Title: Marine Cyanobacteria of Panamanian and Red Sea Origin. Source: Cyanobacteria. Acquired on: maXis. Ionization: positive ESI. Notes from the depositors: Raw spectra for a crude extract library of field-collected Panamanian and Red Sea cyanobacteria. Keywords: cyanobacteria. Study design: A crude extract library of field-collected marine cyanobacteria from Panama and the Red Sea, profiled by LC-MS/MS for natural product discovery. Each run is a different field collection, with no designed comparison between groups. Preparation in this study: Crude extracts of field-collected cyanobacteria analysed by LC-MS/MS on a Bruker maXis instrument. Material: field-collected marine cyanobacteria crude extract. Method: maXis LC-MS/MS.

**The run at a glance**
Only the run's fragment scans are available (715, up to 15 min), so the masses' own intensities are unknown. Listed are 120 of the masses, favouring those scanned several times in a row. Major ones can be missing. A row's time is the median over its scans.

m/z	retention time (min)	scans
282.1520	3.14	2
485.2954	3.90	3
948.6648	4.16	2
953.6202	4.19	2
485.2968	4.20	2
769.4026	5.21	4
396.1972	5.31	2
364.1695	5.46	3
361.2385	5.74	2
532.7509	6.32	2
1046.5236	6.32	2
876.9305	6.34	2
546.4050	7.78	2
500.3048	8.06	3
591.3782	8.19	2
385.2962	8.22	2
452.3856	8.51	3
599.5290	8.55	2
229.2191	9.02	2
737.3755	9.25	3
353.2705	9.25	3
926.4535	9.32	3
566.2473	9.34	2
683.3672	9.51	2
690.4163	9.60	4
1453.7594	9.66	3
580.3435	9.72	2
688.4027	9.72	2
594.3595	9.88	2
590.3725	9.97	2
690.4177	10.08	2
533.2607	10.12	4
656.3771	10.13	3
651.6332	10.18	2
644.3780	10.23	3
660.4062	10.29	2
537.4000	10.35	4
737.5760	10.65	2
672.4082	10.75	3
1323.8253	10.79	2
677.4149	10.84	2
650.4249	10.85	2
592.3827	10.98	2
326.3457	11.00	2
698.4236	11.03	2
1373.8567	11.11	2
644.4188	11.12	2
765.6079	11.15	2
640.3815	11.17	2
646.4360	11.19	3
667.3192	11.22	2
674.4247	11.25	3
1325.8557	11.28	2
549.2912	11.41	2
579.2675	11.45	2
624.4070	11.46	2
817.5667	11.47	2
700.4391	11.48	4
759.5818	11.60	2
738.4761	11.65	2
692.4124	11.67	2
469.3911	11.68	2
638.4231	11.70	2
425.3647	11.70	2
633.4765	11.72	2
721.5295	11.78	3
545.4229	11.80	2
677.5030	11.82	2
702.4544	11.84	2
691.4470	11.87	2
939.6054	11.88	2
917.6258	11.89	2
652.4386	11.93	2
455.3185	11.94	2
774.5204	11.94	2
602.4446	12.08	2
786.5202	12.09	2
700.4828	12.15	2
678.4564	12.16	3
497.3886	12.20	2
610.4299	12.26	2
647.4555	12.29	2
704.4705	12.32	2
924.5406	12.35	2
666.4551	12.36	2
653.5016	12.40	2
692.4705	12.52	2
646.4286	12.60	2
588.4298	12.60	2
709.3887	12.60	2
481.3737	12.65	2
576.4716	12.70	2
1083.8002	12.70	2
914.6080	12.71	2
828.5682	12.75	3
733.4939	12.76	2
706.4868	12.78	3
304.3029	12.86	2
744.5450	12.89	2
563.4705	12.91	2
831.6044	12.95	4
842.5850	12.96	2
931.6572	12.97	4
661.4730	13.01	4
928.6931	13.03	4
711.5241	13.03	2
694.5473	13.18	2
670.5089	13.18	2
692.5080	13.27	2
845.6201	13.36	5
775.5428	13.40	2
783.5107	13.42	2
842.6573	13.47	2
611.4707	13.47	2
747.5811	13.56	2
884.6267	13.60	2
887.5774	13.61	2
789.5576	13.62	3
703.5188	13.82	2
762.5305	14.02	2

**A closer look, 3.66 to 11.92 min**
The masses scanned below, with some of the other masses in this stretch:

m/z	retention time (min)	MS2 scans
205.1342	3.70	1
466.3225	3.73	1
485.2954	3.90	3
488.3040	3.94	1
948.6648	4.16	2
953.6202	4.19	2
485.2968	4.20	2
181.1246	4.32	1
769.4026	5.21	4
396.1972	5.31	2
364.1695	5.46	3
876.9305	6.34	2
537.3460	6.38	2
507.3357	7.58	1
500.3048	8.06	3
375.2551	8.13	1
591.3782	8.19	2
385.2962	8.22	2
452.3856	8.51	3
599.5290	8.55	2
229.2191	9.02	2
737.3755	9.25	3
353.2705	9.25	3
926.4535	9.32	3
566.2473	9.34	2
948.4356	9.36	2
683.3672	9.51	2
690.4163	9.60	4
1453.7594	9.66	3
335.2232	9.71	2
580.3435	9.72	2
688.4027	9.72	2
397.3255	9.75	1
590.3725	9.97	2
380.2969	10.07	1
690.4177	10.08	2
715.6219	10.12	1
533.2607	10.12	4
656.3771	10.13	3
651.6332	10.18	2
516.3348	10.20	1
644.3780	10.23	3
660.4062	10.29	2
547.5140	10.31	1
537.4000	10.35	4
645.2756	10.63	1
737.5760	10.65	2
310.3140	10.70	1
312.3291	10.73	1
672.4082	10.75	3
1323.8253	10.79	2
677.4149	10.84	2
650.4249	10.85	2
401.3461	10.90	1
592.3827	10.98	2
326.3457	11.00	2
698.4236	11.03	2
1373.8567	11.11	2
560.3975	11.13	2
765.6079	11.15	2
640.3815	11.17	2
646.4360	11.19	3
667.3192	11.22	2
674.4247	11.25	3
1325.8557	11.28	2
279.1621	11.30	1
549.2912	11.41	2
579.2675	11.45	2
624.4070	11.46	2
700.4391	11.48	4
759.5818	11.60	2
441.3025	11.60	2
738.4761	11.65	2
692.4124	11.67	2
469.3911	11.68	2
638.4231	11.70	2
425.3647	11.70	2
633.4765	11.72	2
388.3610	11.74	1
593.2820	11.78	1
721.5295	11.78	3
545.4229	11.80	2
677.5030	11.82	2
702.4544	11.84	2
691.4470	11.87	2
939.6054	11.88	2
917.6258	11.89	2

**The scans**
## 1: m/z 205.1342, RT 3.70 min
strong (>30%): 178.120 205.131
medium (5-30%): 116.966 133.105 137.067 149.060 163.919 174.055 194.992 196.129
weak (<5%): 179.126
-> Composition C12H17N2O+; not identified further. This scan alone may not settle the call.

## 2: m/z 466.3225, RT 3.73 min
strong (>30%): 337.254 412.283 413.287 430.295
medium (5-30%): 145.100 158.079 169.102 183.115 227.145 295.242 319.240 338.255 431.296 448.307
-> Likely glycocholic acid, CC(CCC(=O)NCC(=O)O)C1CCC2C3C(O)CC4CC(O)CCC4(C)C3CC(O)C12C (C26H43NO6, [M+H]+). Estimated probability 0.87. Likely class: Steroids and steroid derivatives.
Fragment ions:
m/z 448.307 C26H42NO5+
m/z 430.295 C26H40NO4+
m/z 412.283 C26H38NO3+
m/z 337.254 C24H33O+
m/z 319.240 C24H31+
m/z 227.145 C16H19O+
m/z 169.102 C13H13+
m/z 145.100 C11H13+
Structure candidates for C26H43NO6 [M+H]+, most likely first:
0.87 glycocholic acid, CC(CCC(=O)NCC(=O)O)C1CCC2C3C(O)CC4CC(O)CCC4(C)C3CC(O)C12C
0.13 other

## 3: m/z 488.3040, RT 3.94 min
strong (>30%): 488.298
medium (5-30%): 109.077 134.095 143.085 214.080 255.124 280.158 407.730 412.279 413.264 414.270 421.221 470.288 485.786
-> Ion formula probably C26H43NNaO6+. This scan alone may not settle the call. Estimated probability 0.83.
Fragment ions:
m/z 488.298 precursor
m/z 470.288 C26H41NNaO5+
m/z 413.264 C24H38NaO4+
m/z 280.158 C15H22NO4+
m/z 255.124 C13H19O5+
m/z 143.085 C11H11+

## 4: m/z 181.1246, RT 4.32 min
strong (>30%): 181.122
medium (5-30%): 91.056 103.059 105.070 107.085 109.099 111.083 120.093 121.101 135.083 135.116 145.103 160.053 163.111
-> Ion formula probably C11H17O2+. Estimated probability 0.71.
Fragment ions:
m/z 181.122 precursor
m/z 163.111 C11H15O+
m/z 135.116 C10H15+
m/z 121.101 C9H13+
m/z 107.085 C8H11+
m/z 105.070 C8H9+
Structure candidates for C11H16O2 [M+H]+, most likely first:
0.23 Dihydroactinidiolide, CC1(C)CCCC2(C)OC(=O)C=C12
0.06 7E,10-undecadien-4-olide, C=CCC=CCCC1CCC(=O)O1
0.04 8,8-dimethyl-2-oxobicyclo[3.2.1]octane-3-carbaldehyde, CC1(C)C2CCC1C(=O)C(C=O)C2
0.67 other

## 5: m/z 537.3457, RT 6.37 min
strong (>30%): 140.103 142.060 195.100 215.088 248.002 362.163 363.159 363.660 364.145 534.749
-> Ion formula probably C28H50NaO8+. This scan alone may not settle the call.

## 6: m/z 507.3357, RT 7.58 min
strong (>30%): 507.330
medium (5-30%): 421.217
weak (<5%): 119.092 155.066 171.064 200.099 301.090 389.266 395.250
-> Ion formula probably C29H47O7+.

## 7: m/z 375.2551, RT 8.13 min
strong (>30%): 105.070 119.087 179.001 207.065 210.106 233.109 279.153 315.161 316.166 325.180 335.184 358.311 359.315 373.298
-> Ion formula probably C23H35O4+. This scan alone may not settle the call.

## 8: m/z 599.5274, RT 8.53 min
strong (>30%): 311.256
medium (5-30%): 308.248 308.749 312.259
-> Ion formula probably C34H72NaO6+. Estimated probability 0.66.

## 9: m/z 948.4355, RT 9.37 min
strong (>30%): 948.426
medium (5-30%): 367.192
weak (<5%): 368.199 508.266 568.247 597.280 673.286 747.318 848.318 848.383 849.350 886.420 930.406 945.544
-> [M+Na]+ of C44H71N5O10S3; a weak lead is Hoiamide A, CCCC(C)C(O)C(C)C1OC(=O)C(C(C)O)NC(=O)C(C(C)C)OC(=O)C(C)C(O)C(C(C)CC)NC(=O)C2(C)CSC(=N2)C2(C)CSC(=N2)c2csc(n2)CC(OC)C1C or something close to it. Another ion of the same compound would help confirm this. Estimated probability 0.54.
Fragment ions:
m/z 948.426 precursor
m/z 930.406 C44H69N5NaO9S3+
m/z 848.318 C39H59N3NaO10S3+

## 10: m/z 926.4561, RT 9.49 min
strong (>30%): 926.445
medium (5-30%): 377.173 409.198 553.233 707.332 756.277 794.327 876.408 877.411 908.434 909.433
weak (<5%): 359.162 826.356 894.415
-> Elutes with scan 9, and the two masses fit one molecule, C44H71N5O10S3, as [M+Na]+ there and [M+H]+ here. [M+H]+ of C44H71N5O10S3; probably Hoiamide A, CCCC(C)C(O)C(C)C1OC(=O)C(C(C)O)NC(=O)C(C(C)C)OC(=O)C(C)C(O)C(C(C)CC)NC(=O)C2(C)CSC(=N2)C2(C)CSC(=N2)c2csc(n2)CC(OC)C1C or a near isomer. Estimated probability 0.82.
Fragment ions:
m/z 926.445 precursor
m/z 908.434 C44H70N5O9S3+
m/z 894.415 C43H68N5O9S3+
m/z 876.408 C43H66N5O8S3+
m/z 756.277 C33H50N5O9S3+
Structure candidates for C44H71N5O10S3 [M+H]+, most likely first:
0.46 Hoiamide A, CCCC(C)C(O)C(C)C1OC(=O)C(C(C)O)NC(=O)C(C(C)C)OC(=O)C(C)C(O)C(C(C)CC)NC(=O)C2(C)CSC(=N2)C2(C)CSC(=N2)c2csc(n2)CC(OC)C1C
0.54 other

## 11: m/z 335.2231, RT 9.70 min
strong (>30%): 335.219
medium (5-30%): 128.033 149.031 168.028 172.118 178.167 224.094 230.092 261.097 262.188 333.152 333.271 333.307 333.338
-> Ion formula probably C18H32NaO4+. Another ion of the same compound would help confirm this.

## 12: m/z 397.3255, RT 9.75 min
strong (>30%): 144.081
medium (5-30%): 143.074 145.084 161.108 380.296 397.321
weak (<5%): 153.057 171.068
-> C26H41N2O+; most likely C26H40N2O as [M+H]+. No structure assigned. Estimated probability 0.89.
Fragment ions:
m/z 397.321 precursor
m/z 380.296 C26H38NO+
m/z 161.108 C10H13N2+
m/z 144.081 C10H10N+

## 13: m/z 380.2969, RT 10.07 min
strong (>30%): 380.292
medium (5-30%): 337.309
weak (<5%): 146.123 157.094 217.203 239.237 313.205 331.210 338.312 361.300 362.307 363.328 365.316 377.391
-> Ion formula probably C24H39NNaO+. Another ion of the same compound would help confirm this.

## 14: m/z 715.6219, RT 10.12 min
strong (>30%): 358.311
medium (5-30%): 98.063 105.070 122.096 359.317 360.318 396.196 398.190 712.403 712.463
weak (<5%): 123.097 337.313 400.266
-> Ion formula probably C48H79N2O2+. This scan alone may not settle the call. Estimated probability 0.82.
Fragment ions:
m/z 358.311 C24H40NO+
m/z 337.313 C22H41O2+
m/z 122.096 C8H12N+
m/z 105.070 C8H9+

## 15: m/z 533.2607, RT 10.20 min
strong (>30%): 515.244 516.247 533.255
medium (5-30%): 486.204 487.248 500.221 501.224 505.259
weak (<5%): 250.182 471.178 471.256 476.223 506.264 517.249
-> C33H33N4O3+; most likely C33H32N4O3 as [M+H]+. No structure assigned. This scan alone may not settle the call. Estimated probability 0.74.
Fragment ions:
m/z 515.244 C33H31N4O2+
m/z 505.259 C32H33N4O2+
m/z 501.224 C32H29N4O2+
m/z 487.248 C32H31N4O+
m/z 476.223 C32H30NO3+
m/z 471.256 C32H31N4+
m/z 471.178 C30H23N4O2+
m/z 250.182 C15H24NO2+

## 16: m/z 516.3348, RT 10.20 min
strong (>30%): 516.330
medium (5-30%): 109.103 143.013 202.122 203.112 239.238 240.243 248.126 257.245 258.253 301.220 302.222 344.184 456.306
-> Ion formula probably C28H47NNaO6+. This scan alone may not settle the call. Estimated probability 0.69.
Fragment ions:
m/z 516.330 precursor
m/z 456.306 C26H43NNaO4+
m/z 344.184 C18H27NNaO4+
m/z 301.220 C20H29O2+
m/z 257.245 C16H33O2+
m/z 239.238 C16H31O+

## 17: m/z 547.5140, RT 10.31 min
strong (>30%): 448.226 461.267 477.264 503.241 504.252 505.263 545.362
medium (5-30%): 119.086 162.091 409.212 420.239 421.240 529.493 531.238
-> Ion formula probably C36H67O3+. Another ion of the same compound would help confirm this. Much of the strong signal is not assigned to this ion.

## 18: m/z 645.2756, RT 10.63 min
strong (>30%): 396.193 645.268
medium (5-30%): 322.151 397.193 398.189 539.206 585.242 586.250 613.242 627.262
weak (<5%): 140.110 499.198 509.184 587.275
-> Ion formula probably C36H38N4NaO6+. Another ion of the same compound would help confirm this. Estimated probability 0.60.
Fragment ions:
m/z 645.268 precursor
m/z 627.262 C36H36N4NaO5+
m/z 613.242 C35H34N4NaO5+
m/z 322.151 C17H21N3NaO2+

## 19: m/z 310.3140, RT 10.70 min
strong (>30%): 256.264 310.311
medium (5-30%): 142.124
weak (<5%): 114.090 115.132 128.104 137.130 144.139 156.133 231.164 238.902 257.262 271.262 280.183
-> Ion formula probably C20H40NO+. This scan alone may not settle the call. Estimated probability 0.60.
Fragment ions:
m/z 310.311 precursor
m/z 256.264 C16H34NO+
m/z 144.139 C8H18NO+
m/z 142.124 C8H16NO+
m/z 114.090 C6H12NO+

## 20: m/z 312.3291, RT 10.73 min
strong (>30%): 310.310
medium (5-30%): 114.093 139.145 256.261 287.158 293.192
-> Ion formula probably C20H42NO+. This scan alone may not settle the call.

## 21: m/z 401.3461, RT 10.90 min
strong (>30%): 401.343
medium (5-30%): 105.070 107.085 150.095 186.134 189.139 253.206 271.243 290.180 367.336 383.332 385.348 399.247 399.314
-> Ion formula probably C27H45O2+. This scan alone may not settle the call.

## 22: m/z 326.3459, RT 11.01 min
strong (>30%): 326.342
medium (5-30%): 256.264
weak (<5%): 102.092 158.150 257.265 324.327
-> C21H44NO+; most likely C21H43NO as [M+H]+. No structure assigned. Estimated probability 0.97.
Fragment ions:
m/z 326.342 precursor
m/z 256.264 C16H34NO+
m/z 102.092 C5H12NO+
Structure candidates for C21H43NO [M+H]+, most likely first:
0.16 amylamine-C16:0, CCCCCCCCCCCCCCCC(=O)NCCCCC
0.10 N-(3-methylbutyl)hexadecanamide, CCCCCCCCCCCCCCCC(=O)NCCC(C)C
0.06 CCCCCCCCCCCCCCCC(=O)NCC(C)CC (in silico)
0.68 other

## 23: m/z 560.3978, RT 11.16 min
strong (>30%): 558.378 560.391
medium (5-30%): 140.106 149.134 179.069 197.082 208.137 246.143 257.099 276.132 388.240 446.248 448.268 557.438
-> Ion formula probably C31H55NNaO6+. This scan alone may not settle the call.

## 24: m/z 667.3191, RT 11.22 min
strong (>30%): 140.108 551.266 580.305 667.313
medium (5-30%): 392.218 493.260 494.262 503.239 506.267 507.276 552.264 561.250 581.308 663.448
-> C38H43N4O7+; most likely C38H42N4O7 as [M+H]+. No structure assigned. This scan alone may not settle the call. Estimated probability 0.73.
Fragment ions:
m/z 667.313 precursor
m/z 561.250 C34H33N4O4+
m/z 551.266 C33H35N4O4+
m/z 140.108 C8H14NO+
Structure candidates for C38H42N4O7 [M+H]+, most likely first:
0.32 C=Cc1c(C)c2cc3nc(c4c5nc(cc6[nH]c(cc1[nH]2)c(C)c6CC)C(C)=C5C(=O)OC4(O)C(=O)OCC)C(CCC(=O)OCC)C3C
0.04 COC(=O)CCC1=C(C)C2=NC1=CC1=NC(=Cc3[nH]c(c(=C(C)O)c3C)=CC3=NC(=C2)C(CCC(=O)OC)=C3C)C(C)=C1CCC(=O)OC
0.03 CCOC(=O)CC(O)=c1c(C)c2[nH]c1=CC1=NC(=CC3=NC(=CC4=NC(=C2)C(C)=C4CCC(=O)OC)C(CCC(=O)OC)=C3C)C(C)=C1C
0.61 other

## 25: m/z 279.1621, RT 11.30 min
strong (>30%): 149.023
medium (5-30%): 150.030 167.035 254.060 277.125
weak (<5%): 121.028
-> [M+H]+ of C16H22O4; a weak lead is Dibutyl phthalate, CCCCOC(=O)c1ccccc1C(=O)OCCCC or something close to it. Estimated probability 0.52.
Fragment ions:
m/z 167.035 C8H7O4+
m/z 149.023 C8H5O3+
m/z 121.028 C7H5O2+

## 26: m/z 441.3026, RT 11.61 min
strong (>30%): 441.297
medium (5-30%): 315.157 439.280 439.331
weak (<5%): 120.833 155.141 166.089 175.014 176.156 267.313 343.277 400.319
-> Ion formula probably C26H42NaO4+. Another ion of the same compound would help confirm this.

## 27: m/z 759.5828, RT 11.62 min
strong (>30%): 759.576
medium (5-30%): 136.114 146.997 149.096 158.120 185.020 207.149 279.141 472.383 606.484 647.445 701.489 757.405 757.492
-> Ion formula probably C44H80NaO8+. This scan alone may not settle the call. Estimated probability 0.66.
Fragment ions:
m/z 759.576 precursor
m/z 701.489 C40H70NaO8+
m/z 647.445 C36H64NaO8+
m/z 149.096 C10H13O+

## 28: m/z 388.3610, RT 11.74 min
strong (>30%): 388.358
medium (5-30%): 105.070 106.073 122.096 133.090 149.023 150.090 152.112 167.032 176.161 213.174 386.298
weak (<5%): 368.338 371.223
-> Ion formula probably C26H46NO+. This scan alone may not settle the call.

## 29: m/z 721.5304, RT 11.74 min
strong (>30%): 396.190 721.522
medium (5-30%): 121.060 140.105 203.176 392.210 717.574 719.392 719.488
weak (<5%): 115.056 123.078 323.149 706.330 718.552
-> Ion formula probably C40H74NaO9+. Another ion of the same compound would help confirm this. Estimated probability 0.66.
Fragment ions:
m/z 721.522 precursor
m/z 123.078 C6H12NaO+
m/z 115.056 C9H7+

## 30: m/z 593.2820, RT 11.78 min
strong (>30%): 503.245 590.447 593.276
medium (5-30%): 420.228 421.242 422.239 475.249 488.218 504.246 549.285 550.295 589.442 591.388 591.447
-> Ion formula probably C35H37N4O5+. Estimated probability 0.59.
Fragment ions:
m/z 593.276 precursor
m/z 549.285 C34H37N4O3+
m/z 503.245 C32H31N4O2+
m/z 422.239 C25H32N3O3+
Structure candidates for C35H36N4O5 [M+H]+, most likely first:
0.10 C=Cc1c(C)c2cc3nc(c4c5[nH]c(cc6nc(cc1[nH]2)C(C)=C6CC)c(C)c5C(=O)OC4=O)C(CCC(=O)OCC)C3C (in silico)
0.90 other

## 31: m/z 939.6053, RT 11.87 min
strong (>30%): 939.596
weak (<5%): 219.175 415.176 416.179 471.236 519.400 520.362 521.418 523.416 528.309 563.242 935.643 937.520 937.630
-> C56H84NaO10+; most likely C56H84O10 as [M+Na]+. No structure assigned. This scan alone may not settle the call. Estimated probability 0.73.
Fragment ions:
m/z 939.596 precursor
m/z 219.175 C15H23O+
Structure candidates for C56H84O10 [M+Na]+, most likely first:
0.31 CC(C)(C)c1cc(CCC(=O)OCC(CO)(COC(=O)CCc2cc(C(C)(C)C)c(O)c(C(C)(C)C)c2)COC(=O)CCc2cc(C(C)(C)C)c(O)c(C(C)(C)C)c2)cc(C(C)(C)C)c1O
0.05 COCC(COC(=O)CCc1cc(C(C)C)c(O)c(C(C)(C)C)c1)(COC(=O)CCc1cc(C(C)(C)C)c(O)c(C(C)(C)C)c1)COC(=O)CCc1cc(C(C)(C)C)c(O)c(C(C)(C)C)c1
0.64 other

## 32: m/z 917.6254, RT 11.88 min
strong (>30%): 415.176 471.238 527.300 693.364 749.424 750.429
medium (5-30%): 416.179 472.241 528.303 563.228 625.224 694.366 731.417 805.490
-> Comes out with scan 31, and together they fit one molecule, C56H84O10, as [M+Na]+ there and [M+H]+ here. Tentatively CC(C)(C)c1cc(CCC(=O)OCC(CO)(COC(=O)CCc2cc(C(C)(C)C)c(O)c(C(C)(C)C)c2)COC(=O)CCc2cc(C(C)(C)C)c(O)c(C(C)(C)C)c2)cc(C(C)(C)C)c1O (C56H84O10, [M+H]+). Estimated probability 0.65.
Fragment ions:
m/z 805.490 C48H69O10+
m/z 749.424 C44H61O10+
m/z 731.417 C44H59O9+
m/z 693.364 C40H53O10+
m/z 563.228 C32H35O9+
m/z 527.300 C31H43O7+
m/z 471.238 C27H35O7+
m/z 415.176 C23H27O7+
Structure candidates for C56H84O10 [M+H]+, most likely first:
0.65 CC(C)(C)c1cc(CCC(=O)OCC(CO)(COC(=O)CCc2cc(C(C)(C)C)c(O)c(C(C)(C)C)c2)COC(=O)CCc2cc(C(C)(C)C)c(O)c(C(C)(C)C)c2)cc(C(C)(C)C)c1O
0.35 other

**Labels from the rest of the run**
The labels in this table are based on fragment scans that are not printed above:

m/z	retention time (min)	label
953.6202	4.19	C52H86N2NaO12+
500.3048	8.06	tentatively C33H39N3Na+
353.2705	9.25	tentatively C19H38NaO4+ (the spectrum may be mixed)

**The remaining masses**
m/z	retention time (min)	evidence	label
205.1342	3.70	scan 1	probably C12H17N2O+
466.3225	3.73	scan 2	likely glycocholic acid, C26H43NO6 [M+H]+
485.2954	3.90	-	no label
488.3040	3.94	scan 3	tentatively C26H43NNaO6+
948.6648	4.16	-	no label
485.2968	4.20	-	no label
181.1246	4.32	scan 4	tentatively C11H17O2+
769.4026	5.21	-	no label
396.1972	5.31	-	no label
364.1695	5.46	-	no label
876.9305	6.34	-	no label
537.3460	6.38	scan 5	tentatively C28H50NaO8+
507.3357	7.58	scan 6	tentatively C29H47O7+
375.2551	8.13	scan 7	tentatively C23H35O4+
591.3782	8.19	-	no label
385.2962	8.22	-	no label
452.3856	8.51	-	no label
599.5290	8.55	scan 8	tentatively C34H72NaO6+
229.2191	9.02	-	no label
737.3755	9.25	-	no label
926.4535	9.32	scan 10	likely Hoiamide A or an isomer, C44H71N5O10S3 [M+H]+
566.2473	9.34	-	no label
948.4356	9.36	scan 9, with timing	probably [M+Na]+ of the molecule that gives 926.4535 (likely Hoiamide A or an isomer)
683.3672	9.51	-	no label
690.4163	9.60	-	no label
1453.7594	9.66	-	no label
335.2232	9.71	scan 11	tentatively C18H32NaO4+
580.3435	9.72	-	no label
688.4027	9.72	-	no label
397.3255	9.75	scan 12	probably C26H40N2O [M+H]+
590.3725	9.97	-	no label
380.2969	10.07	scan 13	tentatively C24H39NNaO+
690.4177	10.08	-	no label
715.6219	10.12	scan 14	tentatively C48H79N2O2+
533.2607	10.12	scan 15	probably C33H32N4O3 [M+H]+
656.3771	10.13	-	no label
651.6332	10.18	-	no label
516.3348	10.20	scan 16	tentatively C28H47NNaO6+
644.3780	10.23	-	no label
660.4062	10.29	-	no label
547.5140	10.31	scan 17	tentatively C36H67O3+ (the spectrum may be mixed)
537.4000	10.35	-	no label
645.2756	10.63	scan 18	tentatively C36H38N4NaO6+
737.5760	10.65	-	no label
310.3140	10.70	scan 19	tentatively C20H40NO+
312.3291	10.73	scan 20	tentatively C20H42NO+
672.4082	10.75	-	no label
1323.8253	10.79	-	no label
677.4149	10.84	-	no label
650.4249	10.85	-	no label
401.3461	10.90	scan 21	tentatively C27H45O2+
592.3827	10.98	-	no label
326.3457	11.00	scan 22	probably C21H43NO [M+H]+
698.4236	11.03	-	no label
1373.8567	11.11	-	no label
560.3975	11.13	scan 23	tentatively C31H55NNaO6+
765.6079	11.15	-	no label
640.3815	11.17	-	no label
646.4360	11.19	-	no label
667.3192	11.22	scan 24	probably C38H42N4O7 [M+H]+
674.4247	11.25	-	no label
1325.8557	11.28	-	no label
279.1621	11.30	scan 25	tentatively Dibutyl phthalate or an isomer, C16H22O4 [M+H]+, usually a lab contaminant
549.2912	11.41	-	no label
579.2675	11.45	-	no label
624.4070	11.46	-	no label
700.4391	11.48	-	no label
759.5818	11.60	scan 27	tentatively C44H80NaO8+
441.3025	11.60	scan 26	tentatively C26H42NaO4+
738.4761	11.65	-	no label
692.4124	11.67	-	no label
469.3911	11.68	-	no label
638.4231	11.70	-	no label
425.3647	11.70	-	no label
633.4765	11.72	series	probably an ethoxylated polymer, one of a series 44.026 Da apart in neutral mass
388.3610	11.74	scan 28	tentatively C26H46NO+
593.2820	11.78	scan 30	tentatively C35H37N4O5+
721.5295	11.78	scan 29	tentatively C40H74NaO9+, in a PEG-type series, so probably a contaminant
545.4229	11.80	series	probably an ethoxylated polymer, one of a series 44.026 Da apart in neutral mass
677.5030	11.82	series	probably an ethoxylated polymer, one of a series 44.026 Da apart in neutral mass
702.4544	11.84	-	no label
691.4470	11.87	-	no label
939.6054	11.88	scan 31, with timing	probably [M+Na]+ of the molecule that gives 917.6258 (C56H84O10), usually a lab contaminant
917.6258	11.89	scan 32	tentatively CC(C)(C)c1cc(CCC(=O)OCC(CO)(COC(=O)CCc2cc(C(C)(C)C)c(O)c(C(C)(C)C)c2)COC(=O)CCc2cc(C(C)(C)C)c(O)c(C(C)(C)C)c2)cc(C(C)(C)C)c1O, C56H84O10 [M+H]+, usually a lab contaminant

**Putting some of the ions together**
- At 9.32 min, 2 masses probably come from one molecule, likely Hoiamide A or an isomer (C44H71N5O10S3): 926.4535 [M+H]+ and 948.4356 [M+Na]+.
- At 11.89 min, 2 masses probably come from one molecule, tentatively CC(C)(C)c1cc(CCC(=O)OCC(CO)(COC(=O)CCc2cc(C(C)(C)C)c(O)c(C(C)(C)C)c2)COC(=O)CCc2cc(C(C)(C)C)c(O)c(C(C)(C)C)c2)cc(C(C)(C)C)c1O (C56H84O10), usually a lab contaminant: 917.6258 [M+H]+ and 939.6054 [M+Na]+.